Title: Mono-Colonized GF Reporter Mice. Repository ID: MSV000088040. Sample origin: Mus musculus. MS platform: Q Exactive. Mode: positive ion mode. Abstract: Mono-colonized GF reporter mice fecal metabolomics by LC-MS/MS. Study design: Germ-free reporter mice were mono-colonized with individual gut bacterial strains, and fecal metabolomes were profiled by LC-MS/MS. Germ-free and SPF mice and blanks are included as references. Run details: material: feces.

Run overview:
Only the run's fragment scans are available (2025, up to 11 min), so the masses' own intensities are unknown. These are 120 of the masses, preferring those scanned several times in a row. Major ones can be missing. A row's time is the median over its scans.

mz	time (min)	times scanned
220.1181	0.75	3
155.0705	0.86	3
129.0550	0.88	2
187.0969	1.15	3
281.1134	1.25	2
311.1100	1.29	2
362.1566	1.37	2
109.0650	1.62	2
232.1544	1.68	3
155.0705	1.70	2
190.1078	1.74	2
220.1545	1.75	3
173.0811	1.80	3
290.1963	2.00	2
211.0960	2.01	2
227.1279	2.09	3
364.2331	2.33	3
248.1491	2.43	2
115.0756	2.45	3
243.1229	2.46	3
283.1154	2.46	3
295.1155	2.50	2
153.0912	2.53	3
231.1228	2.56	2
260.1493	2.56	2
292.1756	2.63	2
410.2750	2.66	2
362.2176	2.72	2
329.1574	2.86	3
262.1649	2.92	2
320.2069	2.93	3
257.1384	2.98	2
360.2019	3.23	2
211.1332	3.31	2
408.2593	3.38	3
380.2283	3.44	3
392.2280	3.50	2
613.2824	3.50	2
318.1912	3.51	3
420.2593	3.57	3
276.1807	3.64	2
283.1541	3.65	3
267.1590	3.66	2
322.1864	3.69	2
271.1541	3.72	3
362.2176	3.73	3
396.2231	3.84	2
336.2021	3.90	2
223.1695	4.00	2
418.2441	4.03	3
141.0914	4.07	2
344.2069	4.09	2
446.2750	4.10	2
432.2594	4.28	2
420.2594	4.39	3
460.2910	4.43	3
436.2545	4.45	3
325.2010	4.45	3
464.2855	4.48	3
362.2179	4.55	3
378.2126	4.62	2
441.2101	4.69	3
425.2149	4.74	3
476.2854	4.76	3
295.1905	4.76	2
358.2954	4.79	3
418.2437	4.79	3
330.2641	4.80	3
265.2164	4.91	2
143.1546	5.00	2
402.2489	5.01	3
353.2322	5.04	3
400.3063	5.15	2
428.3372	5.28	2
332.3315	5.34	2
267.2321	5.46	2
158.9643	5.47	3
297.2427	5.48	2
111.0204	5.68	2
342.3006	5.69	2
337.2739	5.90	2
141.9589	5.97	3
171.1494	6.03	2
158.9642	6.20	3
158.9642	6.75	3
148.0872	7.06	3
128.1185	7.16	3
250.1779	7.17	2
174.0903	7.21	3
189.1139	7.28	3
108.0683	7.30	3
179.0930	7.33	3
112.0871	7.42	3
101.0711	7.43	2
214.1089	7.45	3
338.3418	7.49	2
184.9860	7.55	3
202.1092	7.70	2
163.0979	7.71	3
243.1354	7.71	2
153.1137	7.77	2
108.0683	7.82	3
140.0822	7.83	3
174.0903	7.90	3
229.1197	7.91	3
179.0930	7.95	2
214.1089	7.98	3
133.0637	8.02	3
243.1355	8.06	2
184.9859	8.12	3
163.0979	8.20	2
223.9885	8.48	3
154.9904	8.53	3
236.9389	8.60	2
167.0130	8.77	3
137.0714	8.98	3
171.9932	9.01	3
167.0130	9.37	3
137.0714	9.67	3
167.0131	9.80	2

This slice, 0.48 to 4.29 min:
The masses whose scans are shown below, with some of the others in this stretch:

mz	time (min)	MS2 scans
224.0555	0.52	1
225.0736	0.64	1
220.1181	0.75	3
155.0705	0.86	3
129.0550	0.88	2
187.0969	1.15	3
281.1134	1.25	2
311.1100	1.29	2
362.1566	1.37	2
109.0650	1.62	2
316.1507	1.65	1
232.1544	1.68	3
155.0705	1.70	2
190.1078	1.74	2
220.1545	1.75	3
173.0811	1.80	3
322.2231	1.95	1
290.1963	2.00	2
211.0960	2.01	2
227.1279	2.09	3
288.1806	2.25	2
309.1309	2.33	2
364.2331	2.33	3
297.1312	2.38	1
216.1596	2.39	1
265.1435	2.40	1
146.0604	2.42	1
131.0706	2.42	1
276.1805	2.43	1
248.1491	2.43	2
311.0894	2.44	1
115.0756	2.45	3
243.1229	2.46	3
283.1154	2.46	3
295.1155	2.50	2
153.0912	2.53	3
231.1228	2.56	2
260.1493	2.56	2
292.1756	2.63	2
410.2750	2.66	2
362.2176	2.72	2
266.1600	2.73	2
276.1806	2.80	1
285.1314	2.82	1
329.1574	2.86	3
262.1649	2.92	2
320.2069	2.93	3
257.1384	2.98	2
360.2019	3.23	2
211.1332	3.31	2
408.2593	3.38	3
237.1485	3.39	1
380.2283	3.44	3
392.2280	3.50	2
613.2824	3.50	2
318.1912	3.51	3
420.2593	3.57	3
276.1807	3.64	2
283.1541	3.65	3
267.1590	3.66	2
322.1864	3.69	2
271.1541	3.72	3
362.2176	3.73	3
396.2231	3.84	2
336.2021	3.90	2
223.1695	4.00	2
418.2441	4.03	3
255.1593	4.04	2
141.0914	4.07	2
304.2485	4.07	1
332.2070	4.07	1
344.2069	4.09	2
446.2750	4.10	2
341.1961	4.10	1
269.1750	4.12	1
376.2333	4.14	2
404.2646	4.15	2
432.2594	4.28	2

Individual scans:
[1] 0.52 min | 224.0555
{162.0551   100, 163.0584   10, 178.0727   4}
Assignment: Ion C10H10NO5+, likely [M+H]+ of C10H9NO5; structure open. Estimated probability 0.97.
Candidates for C10H9NO5 [M+H]+, with the chance of each:
- 2,3-dihydro-3,5-dihydroxy-2-oxo-3-indoleacetic acid, O=C(O)CC1(O)C(=O)Nc2ccc(O)cc21, p=35%
- 3-(2-carboxyethanimidoyl)-2-hydroxybenzoic acid, N=C(CC(=O)O)c1cccc(C(=O)O)c1O, p=3%
- none of these, p=62%
Peak formulas, by exact mass:
- 162.0551 C9H8NO2+ (CH2O3 lost)

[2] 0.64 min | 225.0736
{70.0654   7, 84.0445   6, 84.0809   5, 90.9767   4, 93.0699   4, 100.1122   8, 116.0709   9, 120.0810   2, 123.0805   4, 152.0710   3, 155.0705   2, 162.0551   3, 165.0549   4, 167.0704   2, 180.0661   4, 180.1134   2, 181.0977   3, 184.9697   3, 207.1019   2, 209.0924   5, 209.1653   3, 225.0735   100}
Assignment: By mass alone: 155.0705 C8H11O3+, 152.0710 C8H10NO2+, 120.0810 C8H10N+, 116.0709 C5H10NO2+, 93.0699 C7H9+, 84.0445 C4H6NO+, 70.0654 C4H8N+. Often a marker: 120.0810 (phenylalanine immonium), 84.0445 (glutamate or glutamine fragment), 70.0654 (proline immonium); isomers are possible.

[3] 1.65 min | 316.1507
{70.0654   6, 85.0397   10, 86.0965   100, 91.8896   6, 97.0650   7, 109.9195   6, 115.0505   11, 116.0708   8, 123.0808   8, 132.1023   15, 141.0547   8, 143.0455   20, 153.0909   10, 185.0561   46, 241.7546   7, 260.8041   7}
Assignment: Ion C13H22N3O6+, likely [M+H]+ of C13H21N3O6; structure open. Estimated probability 0.78.
Peak formulas, by exact mass:
- 70.0654 C4H8N+
- 85.0397 C3H5N2O+
- 86.0965 C5H12N+
- 97.0650 C6H9O+
- 115.0505 C4H7N2O2+
- 116.0708 C5H10NO2+
- 132.1023 C6H14NO2+ (C7H8N2O4 lost)
- 141.0547 C7H9O3+ (C6H13N3O3 lost)
- 143.0455 C5H7N2O3+ (C8H15NO3 lost)
- 153.0909 C9H13O2+ (C4H9N3O4 lost)
- 185.0561 C7H9N2O4+ (C6H13NO2 lost)

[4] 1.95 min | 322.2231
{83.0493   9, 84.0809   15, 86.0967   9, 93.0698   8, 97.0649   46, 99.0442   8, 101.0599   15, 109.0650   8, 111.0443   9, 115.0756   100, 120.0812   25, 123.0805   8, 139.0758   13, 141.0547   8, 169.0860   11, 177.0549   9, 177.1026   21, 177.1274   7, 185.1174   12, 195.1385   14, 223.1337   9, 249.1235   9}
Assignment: Ion formula C15H32NO6+; adduct and structure open. Estimated probability 0.95.
Peak formulas, by exact mass:
- 83.0493 C5H7O+
- 93.0698 C7H9+
- 97.0649 C6H9O+
- 99.0442 C5H7O2+
- 101.0599 C5H9O2+
- 109.0650 C7H9O+
- 111.0443 C6H7O2+
- 115.0756 C6H11O2+
- 139.0758 C8H11O2+
- 141.0547 C7H9O3+
- 169.0860 C9H13O3+
- 177.1274 C12H17O+
- 195.1385 C12H19O2+
- 223.1337 C13H19O3+

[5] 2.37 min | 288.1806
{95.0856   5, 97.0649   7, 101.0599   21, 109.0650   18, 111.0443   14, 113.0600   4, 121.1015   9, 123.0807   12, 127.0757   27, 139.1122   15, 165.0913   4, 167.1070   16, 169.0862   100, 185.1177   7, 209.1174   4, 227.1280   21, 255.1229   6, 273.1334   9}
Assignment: Ion C14H26NO5+, likely [M+NH4]+ of C14H22O5; structure open. Estimated probability 0.76.
Peak formulas, by exact mass:
- 95.0856 C7H11+ (C7H15NO5 lost)
- 97.0649 C6H9O+ (C8H17NO4 lost)
- 101.0599 C5H9O2+ (C9H17NO3 lost)
- 109.0650 C7H9O+ (C7H17NO4 lost)
- 111.0443 C6H7O2+ (C8H19NO3 lost)
- 113.0600 C6H9O2+ (C8H17NO3 lost)
- 127.0757 C7H11O2+ (C7H15NO3 lost)
- 139.1122 C9H15O+ (C5H11NO4 lost)
- 167.1070 C10H15O2+ (C4H11NO3 lost)
- 169.0862 C9H13O3+ (C5H13NO2 lost)
- 185.1177 C10H17O3+ (C4H9NO2 lost)
- 209.1174 C12H17O3+
- 227.1280 C12H19O4+ (C2H7NO lost)

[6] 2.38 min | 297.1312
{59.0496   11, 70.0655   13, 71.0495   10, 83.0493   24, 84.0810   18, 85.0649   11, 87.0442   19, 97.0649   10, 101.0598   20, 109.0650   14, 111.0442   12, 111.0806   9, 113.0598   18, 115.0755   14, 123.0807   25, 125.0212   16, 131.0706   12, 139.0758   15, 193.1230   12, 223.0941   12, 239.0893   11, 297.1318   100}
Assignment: By mass alone: 139.0758 C8H11O2+, 131.0706 C6H11O3+, 115.0755 C6H11O2+, 113.0598 C6H9O2+, 111.0806 C7H11O+, 111.0442 C6H7O2+, 109.0650 C7H9O+, 101.0598 C5H9O2+, 97.0649 C6H9O+, 87.0442 C4H7O2+, 85.0649 C5H9O+, 84.0810 C5H10N+, 83.0493 C5H7O+, 71.0495 C4H7O+, 70.0655 C4H8N+, 59.0496 C3H7O+. Often a marker: 84.0810 (lysine or pipecolate immonium), 70.0655 (proline immonium); isomers are possible.

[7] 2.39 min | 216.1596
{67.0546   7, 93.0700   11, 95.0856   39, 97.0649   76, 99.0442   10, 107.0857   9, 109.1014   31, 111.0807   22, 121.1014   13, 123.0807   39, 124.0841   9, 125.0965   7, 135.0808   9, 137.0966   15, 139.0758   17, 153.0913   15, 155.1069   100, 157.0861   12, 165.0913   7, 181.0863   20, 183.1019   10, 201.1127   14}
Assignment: Ion C11H22NO3+, likely [M+NH4]+ of C11H18O3; structure open. Estimated probability 0.86.
Peak formulas, by exact mass:
- 67.0546 C5H7+ (C6H15NO3 lost)
- 93.0700 C7H9+
- 95.0856 C7H11+ (C4H11NO3 lost)
- 97.0649 C6H9O+ (C5H13NO2 lost)
- 99.0442 C5H7O2+ (C6H15NO lost)
- 107.0857 C8H11+
- 109.1014 C8H13+ (C3H9NO3 lost)
- 111.0807 C7H11O+ (C4H11NO2 lost)
- 125.0965 C8H13O+ (C3H9NO2 lost)
- 135.0808 C9H11O+
- 139.0758 C8H11O2+
- 153.0913 C9H13O2+
- 155.1069 C9H15O2+ (C2H7NO lost)
- 157.0861 C8H13O3+ (C3H9N lost)

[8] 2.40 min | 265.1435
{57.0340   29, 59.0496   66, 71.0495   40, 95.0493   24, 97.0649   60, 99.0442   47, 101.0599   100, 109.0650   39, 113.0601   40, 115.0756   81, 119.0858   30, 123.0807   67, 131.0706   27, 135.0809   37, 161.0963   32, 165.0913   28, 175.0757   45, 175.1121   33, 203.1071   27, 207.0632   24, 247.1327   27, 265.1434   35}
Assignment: Ion formula C15H21O4+; adduct and structure open. Estimated probability 1.00.
Peak formulas, by exact mass:
- 57.0340 C3H5O+
- 59.0496 C3H7O+
- 71.0495 C4H7O+ (C11H14O3 lost)
- 95.0493 C6H7O+ (C9H14O3 lost)
- 97.0649 C6H9O+ (C9H12O3 lost)
- 99.0442 C5H7O2+ (C10H14O2 lost)
- 101.0599 C5H9O2+ (C10H12O2 lost)
- 109.0650 C7H9O+ (C8H12O3 lost)
- 113.0601 C6H9O2+ (C9H12O2 lost)
- 115.0756 C6H11O2+ (C9H10O2 lost)
- 119.0858 C9H11+ (C6H10O4 lost)
- 131.0706 C6H11O3+ (C9H10O lost)
- 135.0809 C9H11O+ (C6H10O3 lost)
- 161.0963 C11H13O+ (C4H8O3 lost)
- 165.0913 C10H13O2+ (C5H8O2 lost)
- 175.0757 C11H11O2+ (C4H10O2 lost)
- 175.1121 C12H15O+ (C3H6O3 lost)
- 203.1071 C13H15O2+ (C2H6O2 lost)
- 247.1327 C15H19O3+ (H2O lost)
- 265.1434 C15H21O4+ precursor

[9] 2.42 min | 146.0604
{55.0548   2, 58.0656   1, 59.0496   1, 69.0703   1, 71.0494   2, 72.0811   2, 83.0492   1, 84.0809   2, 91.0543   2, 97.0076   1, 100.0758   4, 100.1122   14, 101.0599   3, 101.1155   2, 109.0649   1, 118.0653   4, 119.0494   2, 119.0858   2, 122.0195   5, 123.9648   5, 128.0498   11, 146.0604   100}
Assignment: Ion formula C9H8NO+; adduct and structure open. A better scan would help confirm this.

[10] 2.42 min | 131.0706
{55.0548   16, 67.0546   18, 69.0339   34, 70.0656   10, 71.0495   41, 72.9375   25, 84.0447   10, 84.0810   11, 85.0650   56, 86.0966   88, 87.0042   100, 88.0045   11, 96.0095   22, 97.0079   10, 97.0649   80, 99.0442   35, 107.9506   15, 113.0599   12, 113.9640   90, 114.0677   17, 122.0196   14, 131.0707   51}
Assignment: Neutral losses: CH4O to 99.0442, CH2O2 to 85.0650, C2H4O2 to 71.0495, CH2O2 + H2O to 67.0546. By mass alone: 113.0599 C6H9O2+, 99.0442 C5H7O2+, 97.0649 C6H9O+, 85.0650 C5H9O+, 84.0447 C4H6NO+, 71.0495 C4H7O+, 70.0656 C4H8N+, 69.0339 C4H5O+, 67.0546 C5H7+, 55.0548 C4H7+.

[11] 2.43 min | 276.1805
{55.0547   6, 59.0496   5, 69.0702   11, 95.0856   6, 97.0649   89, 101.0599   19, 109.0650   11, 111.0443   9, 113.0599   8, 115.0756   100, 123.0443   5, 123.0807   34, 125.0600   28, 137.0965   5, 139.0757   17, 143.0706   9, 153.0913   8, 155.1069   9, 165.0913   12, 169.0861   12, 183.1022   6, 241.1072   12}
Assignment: Ion C13H26NO5+, likely [M+NH4]+ of C13H22O5; structure open. Estimated probability 0.86.
Peak formulas, by exact mass:
- 55.0547 C4H7+
- 59.0496 C3H7O+
- 69.0702 C5H9+
- 95.0856 C7H11+ (C6H15NO5 lost)
- 97.0649 C6H9O+ (C7H17NO4 lost)
- 101.0599 C5H9O2+ (C8H17NO3 lost)
- 109.0650 C7H9O+
- 111.0443 C6H7O2+
- 113.0599 C6H9O2+ (C7H17NO3 lost)
- 115.0756 C6H11O2+ (C7H15NO3 lost)
- 123.0443 C7H7O2+
- 125.0600 C7H9O2+
- 139.0757 C8H11O2+
- 143.0706 C7H11O3+ (C6H15NO2 lost)
- 155.1069 C9H15O2+ (C4H11NO3 lost)
- 165.0913 C10H13O2+
- 183.1022 C10H15O3+

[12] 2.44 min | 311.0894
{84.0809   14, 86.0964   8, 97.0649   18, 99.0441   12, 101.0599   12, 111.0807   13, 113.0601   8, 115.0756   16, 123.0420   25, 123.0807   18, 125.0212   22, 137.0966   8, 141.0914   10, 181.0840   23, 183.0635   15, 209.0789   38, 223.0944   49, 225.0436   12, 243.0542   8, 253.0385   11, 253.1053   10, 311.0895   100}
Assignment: By mass alone: 141.0914 C8H13O2+, 115.0756 C6H11O2+, 113.0601 C6H9O2+, 111.0807 C7H11O+, 101.0599 C5H9O2+, 99.0441 C5H7O2+, 97.0649 C6H9O+, 86.0964 C5H12N+, 84.0809 C5H10N+. Often a marker: 86.0964 (leucine or isoleucine immonium), 84.0809 (lysine or pipecolate immonium); isomers are possible.

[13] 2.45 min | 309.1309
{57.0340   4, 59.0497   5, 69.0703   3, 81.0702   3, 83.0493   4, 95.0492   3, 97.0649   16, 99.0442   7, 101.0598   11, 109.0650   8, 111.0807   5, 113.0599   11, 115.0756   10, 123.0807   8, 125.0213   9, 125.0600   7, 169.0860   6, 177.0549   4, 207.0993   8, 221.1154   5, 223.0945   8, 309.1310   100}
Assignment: By mass alone: 125.0600 C7H9O2+, 115.0756 C6H11O2+, 113.0599 C6H9O2+, 111.0807 C7H11O+, 109.0650 C7H9O+, 101.0598 C5H9O2+, 99.0442 C5H7O2+, 97.0649 C6H9O+, 95.0492 C6H7O+, 83.0493 C5H7O+, 81.0702 C6H9+, 69.0703 C5H9+, 59.0497 C3H7O+, 57.0340 C3H5O+.

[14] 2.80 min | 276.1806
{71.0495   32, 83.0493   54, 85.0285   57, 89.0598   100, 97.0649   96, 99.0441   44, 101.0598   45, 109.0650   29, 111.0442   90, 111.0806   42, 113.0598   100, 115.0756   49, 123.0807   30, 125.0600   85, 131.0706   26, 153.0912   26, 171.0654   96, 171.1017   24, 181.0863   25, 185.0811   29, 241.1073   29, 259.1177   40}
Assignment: Ion C13H26NO5+, likely [M+NH4]+ of C13H22O5; structure open. Estimated probability 0.82.
Peak formulas, by exact mass:
- 71.0495 C4H7O+
- 83.0493 C5H7O+ (C8H19NO4 lost)
- 85.0285 C4H5O2+ (C9H21NO3 lost)
- 89.0598 C4H9O2+ (C9H17NO3 lost)
- 97.0649 C6H9O+ (C7H17NO4 lost)
- 99.0441 C5H7O2+ (C8H19NO3 lost)
- 101.0598 C5H9O2+ (C8H17NO3 lost)
- 109.0650 C7H9O+
- 111.0442 C6H7O2+
- 111.0806 C7H11O+ (C6H15NO4 lost)
- 113.0598 C6H9O2+ (C7H17NO3 lost)
- 115.0756 C6H11O2+ (C7H15NO3 lost)
- 125.0600 C7H9O2+
- 131.0706 C6H11O3+ (C7H15NO2 lost)
- 171.1017 C9H15O3+ (C4H11NO2 lost)
- 181.0863 C10H13O3+

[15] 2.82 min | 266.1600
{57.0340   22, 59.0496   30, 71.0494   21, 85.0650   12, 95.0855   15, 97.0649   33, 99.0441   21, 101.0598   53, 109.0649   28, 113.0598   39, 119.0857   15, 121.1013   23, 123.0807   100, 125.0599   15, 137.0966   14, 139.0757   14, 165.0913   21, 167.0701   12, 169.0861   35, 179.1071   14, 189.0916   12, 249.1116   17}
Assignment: Tentative composition C11H24NO6+. Estimated probability 0.65.
Peak formulas, by exact mass:
- 57.0340 C3H5O+
- 59.0496 C3H7O+
- 71.0494 C4H7O+ (C7H17NO5 lost)
- 85.0650 C5H9O+ (C6H15NO5 lost)
- 95.0855 C7H11+
- 97.0649 C6H9O+
- 99.0441 C5H7O2+
- 101.0598 C5H9O2+ (C6H15NO4 lost)
- 109.0649 C7H9O+
- 113.0598 C6H9O2+
- 119.0857 C9H11+
- 125.0599 C7H9O2+
- 139.0757 C8H11O2+
- 165.0913 C10H13O2+
- 167.0701 C9H11O3+
- 169.0861 C9H13O3+

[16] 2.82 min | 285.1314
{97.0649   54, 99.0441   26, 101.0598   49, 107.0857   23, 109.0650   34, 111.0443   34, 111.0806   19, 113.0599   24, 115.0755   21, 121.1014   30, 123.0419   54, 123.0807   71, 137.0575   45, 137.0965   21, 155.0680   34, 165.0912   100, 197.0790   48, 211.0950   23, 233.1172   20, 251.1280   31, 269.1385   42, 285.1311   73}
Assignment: Tentative composition C12H22NaO6+. A better scan would help confirm this. Estimated probability 0.69.
Peak formulas, by exact mass:
- 97.0649 C6H9O+ (C6H13NaO5 lost)
- 99.0441 C5H7O2+ (C7H15NaO4 lost)
- 101.0598 C5H9O2+ (C7H13NaO4 lost)
- 107.0857 C8H11+
- 109.0650 C7H9O+
- 111.0443 C6H7O2+
- 111.0806 C7H11O+ (C5H11NaO5 lost)
- 113.0599 C6H9O2+ (C6H13NaO4 lost)
- 115.0755 C6H11O2+ (C6H11NaO4 lost)
- 123.0419 C5H8NaO2+ (C7H14O4 lost)
- 137.0575 C6H10NaO2+ (C6H12O4 lost)
- 155.0680 C6H12NaO3+ (C6H10O3 lost)
- 165.0912 C10H13O2+
- 197.0790 C8H14NaO4+ (C4H8O2 lost)
- 211.0950 C9H16NaO4+ (C3H6O2 lost)
- 285.1311 C12H22NaO6+ precursor

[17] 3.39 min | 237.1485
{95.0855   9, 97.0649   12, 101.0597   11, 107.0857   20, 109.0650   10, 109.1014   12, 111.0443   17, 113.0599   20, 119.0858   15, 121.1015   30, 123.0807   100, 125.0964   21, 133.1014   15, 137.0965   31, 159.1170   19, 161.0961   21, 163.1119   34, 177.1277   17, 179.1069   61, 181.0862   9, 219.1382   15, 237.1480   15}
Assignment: Level 3: related to the [M+H]+ ion of Walleminone, C=C1CC(O)C(O)C(C)C(=O)CC2C1CC2(C)C, with -CH4 (-16.0313 Da). 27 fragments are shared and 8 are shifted. Likely C14H20O3, observed as [M+H]+. Treat the relationship as a lead only.
Peak formulas, by exact mass:
- 95.0855 C7H11+ (C7H10O3 lost)
- 97.0649 C6H9O+ (C8H12O2 lost)
- 107.0857 C8H11+ (C6H10O3 lost)
- 109.0650 C7H9O+ (C7H12O2 lost)
- 109.1014 C8H13+ (C6H8O3 lost)
- 119.0858 C9H11+ (C5H10O3 lost)
- 125.0964 C8H13O+ (C6H8O2 lost)
- 133.1014 C10H13+ (C4H8O3 lost)
- 159.1170 C12H15+ (C2H6O3 lost)
- 161.0961 C11H13O+ (C3H8O2 lost)
- 163.1119 C11H15O+ (C3H6O2 lost)
- 177.1277 C12H17O+ (C2H4O2 lost)
- 179.1069 C11H15O2+ (C3H6O lost)
- 181.0862 C10H13O3+ (C4H8 lost)
- 219.1382 C14H19O2+ (H2O lost)
- 237.1480 C14H21O3+ precursor

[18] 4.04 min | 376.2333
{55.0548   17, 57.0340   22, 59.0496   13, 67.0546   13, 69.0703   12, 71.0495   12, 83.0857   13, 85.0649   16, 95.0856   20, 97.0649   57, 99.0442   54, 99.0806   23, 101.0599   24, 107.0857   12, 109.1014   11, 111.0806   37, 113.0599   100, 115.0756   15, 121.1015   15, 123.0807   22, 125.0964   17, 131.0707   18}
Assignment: Ion formula C18H34NO7+; adduct and structure open. Estimated probability 0.98.
Peak formulas, by exact mass:
- 55.0548 C4H7+
- 57.0340 C3H5O+
- 59.0496 C3H7O+
- 67.0546 C5H7+
- 69.0703 C5H9+
- 71.0495 C4H7O+
- 83.0857 C6H11+
- 85.0649 C5H9O+
- 95.0856 C7H11+
- 97.0649 C6H9O+
- 99.0442 C5H7O2+
- 99.0806 C6H11O+
- 101.0599 C5H9O2+
- 107.0857 C8H11+
- 109.1014 C8H13+
- 111.0806 C7H11O+
- 113.0599 C6H9O2+
- 115.0756 C6H11O2+
- 125.0964 C8H13O+
- 131.0707 C6H11O3+

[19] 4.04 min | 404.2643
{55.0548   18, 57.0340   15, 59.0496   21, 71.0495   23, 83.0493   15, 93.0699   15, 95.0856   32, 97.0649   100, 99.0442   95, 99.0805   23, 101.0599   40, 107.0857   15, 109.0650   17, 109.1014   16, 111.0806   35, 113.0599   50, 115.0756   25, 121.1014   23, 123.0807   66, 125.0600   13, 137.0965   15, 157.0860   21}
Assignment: Ion C20H38NO7+, likely [M+NH4]+ of C20H34O7; structure open. Estimated probability 0.96.
Peak formulas, by exact mass:
- 55.0548 C4H7+
- 57.0340 C3H5O+
- 59.0496 C3H7O+
- 71.0495 C4H7O+
- 83.0493 C5H7O+
- 93.0699 C7H9+
- 95.0856 C7H11+
- 97.0649 C6H9O+
- 99.0442 C5H7O2+
- 99.0805 C6H11O+
- 101.0599 C5H9O2+
- 107.0857 C8H11+
- 109.0650 C7H9O+
- 109.1014 C8H13+
- 111.0806 C7H11O+
- 113.0599 C6H9O2+
- 115.0756 C6H11O2+
- 125.0600 C7H9O2+
- 157.0860 C8H13O3+

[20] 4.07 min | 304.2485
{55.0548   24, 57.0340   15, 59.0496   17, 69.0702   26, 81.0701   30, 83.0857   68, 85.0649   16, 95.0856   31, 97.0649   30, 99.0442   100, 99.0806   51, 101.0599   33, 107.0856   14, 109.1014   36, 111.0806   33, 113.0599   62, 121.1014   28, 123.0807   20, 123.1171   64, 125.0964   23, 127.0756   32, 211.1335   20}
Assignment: Ion formula C16H34NO4+; adduct and structure open. This ion alone may not settle the call. Estimated probability 0.93.
Peak formulas, by exact mass:
- 55.0548 C4H7+
- 57.0340 C3H5O+
- 59.0496 C3H7O+
- 69.0702 C5H9+
- 81.0701 C6H9+
- 83.0857 C6H11+
- 85.0649 C5H9O+
- 95.0856 C7H11+
- 97.0649 C6H9O+
- 99.0442 C5H7O2+
- 99.0806 C6H11O+
- 101.0599 C5H9O2+
- 107.0856 C8H11+
- 109.1014 C8H13+
- 111.0806 C7H11O+
- 113.0599 C6H9O2+
- 123.1171 C9H15+
- 125.0964 C8H13O+
- 127.0756 C7H11O2+

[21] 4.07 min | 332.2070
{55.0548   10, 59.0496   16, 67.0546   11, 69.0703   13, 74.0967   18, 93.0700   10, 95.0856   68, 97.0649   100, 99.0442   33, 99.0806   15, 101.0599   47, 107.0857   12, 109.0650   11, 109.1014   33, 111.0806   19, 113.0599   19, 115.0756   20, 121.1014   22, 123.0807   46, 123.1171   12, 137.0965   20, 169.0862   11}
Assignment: Ion formula C16H30NO6+; adduct and structure open. Estimated probability 0.97.
Peak formulas, by exact mass:
- 55.0548 C4H7+
- 59.0496 C3H7O+
- 67.0546 C5H7+
- 69.0703 C5H9+
- 93.0700 C7H9+
- 95.0856 C7H11+
- 97.0649 C6H9O+
- 99.0442 C5H7O2+
- 99.0806 C6H11O+
- 101.0599 C5H9O2+
- 107.0857 C8H11+
- 109.0650 C7H9O+
- 109.1014 C8H13+
- 111.0806 C7H11O+
- 113.0599 C6H9O2+
- 115.0756 C6H11O2+
- 123.1171 C9H15+
- 169.0862 C9H13O3+ (C7H17NO3 lost)

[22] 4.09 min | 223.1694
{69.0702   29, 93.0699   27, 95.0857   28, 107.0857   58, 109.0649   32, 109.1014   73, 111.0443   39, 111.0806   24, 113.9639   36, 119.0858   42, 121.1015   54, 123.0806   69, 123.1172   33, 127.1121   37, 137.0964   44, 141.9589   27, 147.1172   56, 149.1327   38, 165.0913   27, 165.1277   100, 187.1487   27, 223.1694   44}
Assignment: Ion formula C14H23O2+; adduct and structure open. Estimated probability 1.00.
Peak formulas, by exact mass:
- 69.0702 C5H9+ (C9H14O2 lost)
- 93.0699 C7H9+ (C7H14O2 lost)
- 95.0857 C7H11+ (C7H12O2 lost)
- 107.0857 C8H11+ (C6H12O2 lost)
- 109.0649 C7H9O+ (C7H14O lost)
- 109.1014 C8H13+ (C6H10O2 lost)
- 111.0443 C6H7O2+ (C8H16 lost)
- 111.0806 C7H11O+ (C7H12O lost)
- 119.0858 C9H11+ (C5H12O2 lost)
- 123.1172 C9H15+ (C5H8O2 lost)
- 127.1121 C8H15O+ (C6H8O lost)
- 147.1172 C11H15+ (C3H8O2 lost)
- 149.1327 C11H17+ (C3H6O2 lost)
- 165.0913 C10H13O2+ (C4H10 lost)
- 165.1277 C11H17O+ (C3H6O lost)
- 187.1487 C14H19+ (2 H2O lost)
- 223.1694 C14H23O2+ precursor

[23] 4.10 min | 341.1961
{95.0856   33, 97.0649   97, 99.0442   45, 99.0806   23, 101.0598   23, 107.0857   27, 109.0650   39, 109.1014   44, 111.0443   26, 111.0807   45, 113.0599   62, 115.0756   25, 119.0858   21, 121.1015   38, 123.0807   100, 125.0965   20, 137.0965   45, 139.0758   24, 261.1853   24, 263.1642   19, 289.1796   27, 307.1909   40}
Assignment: Tentative composition C18H29O6+. Estimated probability 0.80.
Peak formulas, by exact mass:
- 95.0856 C7H11+
- 97.0649 C6H9O+
- 99.0442 C5H7O2+
- 99.0806 C6H11O+
- 101.0598 C5H9O2+
- 107.0857 C8H11+
- 109.0650 C7H9O+
- 109.1014 C8H13+
- 111.0443 C6H7O2+
- 111.0807 C7H11O+
- 113.0599 C6H9O2+
- 115.0756 C6H11O2+
- 119.0858 C9H11+
- 125.0965 C8H13O+
- 139.0758 C8H11O2+
- 261.1853 C17H25O2+ (CH4O4 lost)
- 263.1642 C16H23O3+ (C2H6O3 lost)

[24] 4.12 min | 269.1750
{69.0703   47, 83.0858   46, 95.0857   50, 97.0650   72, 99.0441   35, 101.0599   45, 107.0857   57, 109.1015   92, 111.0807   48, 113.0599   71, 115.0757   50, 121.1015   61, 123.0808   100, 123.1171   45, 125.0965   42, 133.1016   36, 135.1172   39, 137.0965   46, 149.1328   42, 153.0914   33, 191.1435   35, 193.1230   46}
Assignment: Ion formula C15H25O4+; adduct and structure open. Estimated probability 1.00.
Peak formulas, by exact mass:
- 69.0703 C5H9+
- 83.0858 C6H11+ (C9H14O4 lost)
- 95.0857 C7H11+ (C8H14O4 lost)
- 97.0650 C6H9O+ (C9H16O3 lost)
- 99.0441 C5H7O2+ (C10H18O2 lost)
- 101.0599 C5H9O2+ (C10H16O2 lost)
- 107.0857 C8H11+ (C7H14O4 lost)
- 109.1015 C8H13+ (C7H12O4 lost)
- 111.0807 C7H11O+ (C8H14O3 lost)
- 113.0599 C6H9O2+ (C9H16O2 lost)
- 115.0757 C6H11O2+ (C9H14O2 lost)
- 123.1171 C9H15+ (C6H10O4 lost)
- 125.0965 C8H13O+ (C7H12O3 lost)
- 133.1016 C10H13+ (C5H12O4 lost)
- 135.1172 C10H15+ (C5H10O4 lost)
- 149.1328 C11H17+ (C4H8O4 lost)
- 153.0914 C9H13O2+ (C6H12O2 lost)
- 191.1435 C13H19O+ (C2H6O3 lost)
- 193.1230 C12H17O2+ (C3H8O2 lost)

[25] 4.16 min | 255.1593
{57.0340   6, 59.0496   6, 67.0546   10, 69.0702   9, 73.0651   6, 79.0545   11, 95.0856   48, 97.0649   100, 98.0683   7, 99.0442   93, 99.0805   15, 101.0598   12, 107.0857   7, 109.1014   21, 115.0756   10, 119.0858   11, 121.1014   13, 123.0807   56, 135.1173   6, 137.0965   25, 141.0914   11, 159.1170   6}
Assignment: Ion C14H23O4+, likely [M+H]+ of C14H22O4; structure open. Estimated probability 0.92.
Peak formulas, by exact mass:
- 57.0340 C3H5O+ (C11H18O3 lost)
- 59.0496 C3H7O+ (C11H16O3 lost)
- 67.0546 C5H7+ (C9H16O4 lost)
- 69.0702 C5H9+ (C9H14O4 lost)
- 73.0651 C4H9O+ (C10H14O3 lost)
- 79.0545 C6H7+ (C8H16O4 lost)
- 95.0856 C7H11+ (C7H12O4 lost)
- 97.0649 C6H9O+ (C8H14O3 lost)
- 99.0442 C5H7O2+ (C9H16O2 lost)
- 99.0805 C6H11O+ (C8H12O3 lost)
- 101.0598 C5H9O2+ (C9H14O2 lost)
- 107.0857 C8H11+ (C6H12O4 lost)
- 109.1014 C8H13+ (C6H10O4 lost)
- 115.0756 C6H11O2+ (C8H12O2 lost)
- 119.0858 C9H11+ (C5H12O4 lost)
- 135.1173 C10H15+ (C4H8O4 lost)
- 141.0914 C8H13O2+ (C6H10O2 lost)
- 159.1170 C12H15+

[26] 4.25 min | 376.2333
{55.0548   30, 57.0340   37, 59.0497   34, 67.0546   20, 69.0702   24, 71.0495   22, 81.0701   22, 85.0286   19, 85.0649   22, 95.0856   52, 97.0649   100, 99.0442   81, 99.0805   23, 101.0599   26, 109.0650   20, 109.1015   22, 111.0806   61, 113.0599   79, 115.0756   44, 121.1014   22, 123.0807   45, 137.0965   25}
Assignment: Ion formula C18H34NO7+; adduct and structure open. Estimated probability 0.98.
Peak formulas, by exact mass:
- 55.0548 C4H7+
- 57.0340 C3H5O+
- 59.0497 C3H7O+
- 67.0546 C5H7+
- 69.0702 C5H9+
- 71.0495 C4H7O+
- 81.0701 C6H9+
- 85.0286 C4H5O2+
- 85.0649 C5H9O+
- 95.0856 C7H11+
- 97.0649 C6H9O+
- 99.0442 C5H7O2+
- 99.0805 C6H11O+
- 101.0599 C5H9O2+
- 109.0650 C7H9O+
- 109.1015 C8H13+
- 111.0806 C7H11O+
- 113.0599 C6H9O2+
- 115.0756 C6H11O2+

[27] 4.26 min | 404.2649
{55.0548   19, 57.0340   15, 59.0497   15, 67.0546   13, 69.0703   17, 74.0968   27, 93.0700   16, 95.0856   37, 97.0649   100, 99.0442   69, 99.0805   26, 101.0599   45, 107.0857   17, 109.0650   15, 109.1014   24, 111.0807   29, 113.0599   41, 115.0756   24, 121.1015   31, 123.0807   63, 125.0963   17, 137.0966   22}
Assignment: Ion formula C20H38NO7+; adduct and structure open. Estimated probability 0.97.
Peak formulas, by exact mass:
- 55.0548 C4H7+
- 57.0340 C3H5O+
- 59.0497 C3H7O+
- 67.0546 C5H7+
- 69.0703 C5H9+
- 93.0700 C7H9+
- 95.0856 C7H11+
- 97.0649 C6H9O+
- 99.0442 C5H7O2+
- 99.0805 C6H11O+
- 101.0599 C5H9O2+
- 107.0857 C8H11+
- 109.0650 C7H9O+
- 109.1014 C8H13+
- 111.0807 C7H11O+
- 113.0599 C6H9O2+
- 115.0756 C6H11O2+
- 125.0963 C8H13O+

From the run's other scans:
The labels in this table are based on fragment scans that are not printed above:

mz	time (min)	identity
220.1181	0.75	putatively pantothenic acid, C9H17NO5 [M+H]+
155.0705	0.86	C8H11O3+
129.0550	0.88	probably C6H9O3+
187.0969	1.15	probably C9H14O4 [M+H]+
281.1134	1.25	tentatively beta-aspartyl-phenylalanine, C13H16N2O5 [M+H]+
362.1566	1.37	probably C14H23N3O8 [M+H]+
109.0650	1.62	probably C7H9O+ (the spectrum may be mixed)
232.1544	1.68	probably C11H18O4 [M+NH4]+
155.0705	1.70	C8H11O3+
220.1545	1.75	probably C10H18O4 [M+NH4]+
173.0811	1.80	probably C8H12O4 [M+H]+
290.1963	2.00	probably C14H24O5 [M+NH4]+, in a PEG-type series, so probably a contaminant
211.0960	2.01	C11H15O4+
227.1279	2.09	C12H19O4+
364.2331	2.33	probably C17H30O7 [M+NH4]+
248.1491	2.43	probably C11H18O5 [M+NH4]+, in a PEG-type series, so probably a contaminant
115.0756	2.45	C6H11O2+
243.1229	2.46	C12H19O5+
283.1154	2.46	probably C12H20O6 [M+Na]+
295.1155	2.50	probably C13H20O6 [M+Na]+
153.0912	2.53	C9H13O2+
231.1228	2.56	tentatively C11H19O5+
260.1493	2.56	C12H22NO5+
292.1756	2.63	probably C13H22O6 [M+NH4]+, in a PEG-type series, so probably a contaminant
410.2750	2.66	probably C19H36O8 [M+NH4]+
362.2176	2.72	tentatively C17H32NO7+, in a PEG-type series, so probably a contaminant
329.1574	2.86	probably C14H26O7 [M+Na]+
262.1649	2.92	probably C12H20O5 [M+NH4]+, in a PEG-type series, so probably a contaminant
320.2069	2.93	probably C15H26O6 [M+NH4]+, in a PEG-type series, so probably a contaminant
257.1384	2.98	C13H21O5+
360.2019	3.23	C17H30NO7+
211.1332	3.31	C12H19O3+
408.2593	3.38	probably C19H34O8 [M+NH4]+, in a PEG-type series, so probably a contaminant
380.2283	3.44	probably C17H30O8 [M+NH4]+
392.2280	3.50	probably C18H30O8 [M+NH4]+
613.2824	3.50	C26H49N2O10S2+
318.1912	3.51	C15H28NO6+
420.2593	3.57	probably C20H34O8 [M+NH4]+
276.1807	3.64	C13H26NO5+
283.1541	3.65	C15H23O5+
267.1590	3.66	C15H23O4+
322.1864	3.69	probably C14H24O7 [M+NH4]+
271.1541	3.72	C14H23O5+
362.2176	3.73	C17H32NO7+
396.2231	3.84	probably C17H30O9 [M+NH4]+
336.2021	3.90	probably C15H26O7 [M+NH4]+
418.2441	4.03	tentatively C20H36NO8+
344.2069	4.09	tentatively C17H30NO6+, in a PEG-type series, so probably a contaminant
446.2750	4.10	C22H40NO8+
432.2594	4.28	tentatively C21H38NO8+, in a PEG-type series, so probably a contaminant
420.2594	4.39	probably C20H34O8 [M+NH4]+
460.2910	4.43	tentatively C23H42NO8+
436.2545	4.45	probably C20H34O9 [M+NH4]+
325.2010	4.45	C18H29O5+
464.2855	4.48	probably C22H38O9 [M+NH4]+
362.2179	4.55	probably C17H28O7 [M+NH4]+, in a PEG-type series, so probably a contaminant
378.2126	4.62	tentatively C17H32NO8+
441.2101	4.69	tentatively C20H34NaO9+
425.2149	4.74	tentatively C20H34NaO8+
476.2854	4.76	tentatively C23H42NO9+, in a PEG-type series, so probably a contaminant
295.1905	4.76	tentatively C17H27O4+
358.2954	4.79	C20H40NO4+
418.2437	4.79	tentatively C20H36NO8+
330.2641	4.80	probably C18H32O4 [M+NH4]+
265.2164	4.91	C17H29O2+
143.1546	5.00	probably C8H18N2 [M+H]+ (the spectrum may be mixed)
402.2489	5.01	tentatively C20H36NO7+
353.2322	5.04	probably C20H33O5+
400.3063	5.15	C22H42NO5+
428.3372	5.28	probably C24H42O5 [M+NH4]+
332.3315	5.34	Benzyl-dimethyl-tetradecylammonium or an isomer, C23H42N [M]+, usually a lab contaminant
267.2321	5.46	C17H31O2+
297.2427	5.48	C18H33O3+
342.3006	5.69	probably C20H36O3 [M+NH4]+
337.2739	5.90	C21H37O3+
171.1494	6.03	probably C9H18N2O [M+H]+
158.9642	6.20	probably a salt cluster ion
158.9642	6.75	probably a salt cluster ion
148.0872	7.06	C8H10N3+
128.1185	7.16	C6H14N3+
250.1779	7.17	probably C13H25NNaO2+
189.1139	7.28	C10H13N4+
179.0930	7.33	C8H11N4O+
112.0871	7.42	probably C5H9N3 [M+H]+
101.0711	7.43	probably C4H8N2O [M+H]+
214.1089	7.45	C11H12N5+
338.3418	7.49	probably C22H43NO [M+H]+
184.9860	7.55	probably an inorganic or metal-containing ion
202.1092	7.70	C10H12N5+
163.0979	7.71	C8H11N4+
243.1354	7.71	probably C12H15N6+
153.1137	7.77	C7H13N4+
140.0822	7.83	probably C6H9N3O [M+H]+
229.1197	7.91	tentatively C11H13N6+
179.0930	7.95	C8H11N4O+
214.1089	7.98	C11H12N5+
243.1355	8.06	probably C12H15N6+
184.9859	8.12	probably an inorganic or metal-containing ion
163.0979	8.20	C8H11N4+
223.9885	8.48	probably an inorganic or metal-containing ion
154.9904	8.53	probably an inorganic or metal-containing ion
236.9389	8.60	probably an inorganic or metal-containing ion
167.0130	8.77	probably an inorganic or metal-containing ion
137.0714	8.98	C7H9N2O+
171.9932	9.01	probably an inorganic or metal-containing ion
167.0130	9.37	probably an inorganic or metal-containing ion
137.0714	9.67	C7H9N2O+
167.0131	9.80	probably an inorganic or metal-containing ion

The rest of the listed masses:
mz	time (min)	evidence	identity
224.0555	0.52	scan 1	probably C10H9NO5 [M+H]+
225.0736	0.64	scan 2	no label
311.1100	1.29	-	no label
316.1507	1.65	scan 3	probably C13H21N3O6 [M+H]+
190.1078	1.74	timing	probably [M+NH4]+ of the molecule that gives 173.0811 (C8H12O4)
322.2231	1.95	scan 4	C15H32NO6+
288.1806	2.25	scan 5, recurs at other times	probably C14H22O5 [M+NH4]+ (perhaps background, or a peak's tail)
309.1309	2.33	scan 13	no label
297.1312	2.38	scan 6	no label
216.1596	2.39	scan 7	probably C11H18O3 [M+NH4]+
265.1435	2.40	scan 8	C15H21O4+
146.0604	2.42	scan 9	probably C9H8NO+
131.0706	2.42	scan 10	no label
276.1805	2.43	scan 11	probably C13H22O5 [M+NH4]+
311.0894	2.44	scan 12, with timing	probably [M+K]+ of the molecule that gives 295.1155 (C13H20O6)
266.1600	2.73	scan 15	tentatively C11H24NO6+
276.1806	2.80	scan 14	probably C13H22O5 [M+NH4]+, in a PEG-type series, so probably a contaminant
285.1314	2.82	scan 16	tentatively C12H22NaO6+
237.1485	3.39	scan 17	probably C14H20O3 [M+H]+
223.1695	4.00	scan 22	C14H23O2+
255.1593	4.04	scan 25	probably C14H22O4 [M+H]+
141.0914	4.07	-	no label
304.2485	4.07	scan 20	probably C16H34NO4+
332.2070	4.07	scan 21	C16H30NO6+
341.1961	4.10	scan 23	tentatively C18H29O6+
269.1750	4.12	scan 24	C15H25O4+
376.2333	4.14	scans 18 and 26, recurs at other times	C18H34NO7+ (perhaps background, or a peak's tail)
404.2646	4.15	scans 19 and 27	probably C20H34O7 [M+NH4]+
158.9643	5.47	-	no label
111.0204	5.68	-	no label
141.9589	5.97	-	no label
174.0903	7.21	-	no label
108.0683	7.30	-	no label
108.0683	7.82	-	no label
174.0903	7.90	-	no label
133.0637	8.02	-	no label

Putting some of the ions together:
- At 1.80 min, 2 masses probably come from one molecule, C8H12O4: 173.0811 [M+H]+ and 190.1078 [M+NH4]+.
- At 2.50 min, 2 masses probably come from one molecule, C13H20O6: 295.1155 [M+Na]+ and 311.0894 [M+K]+.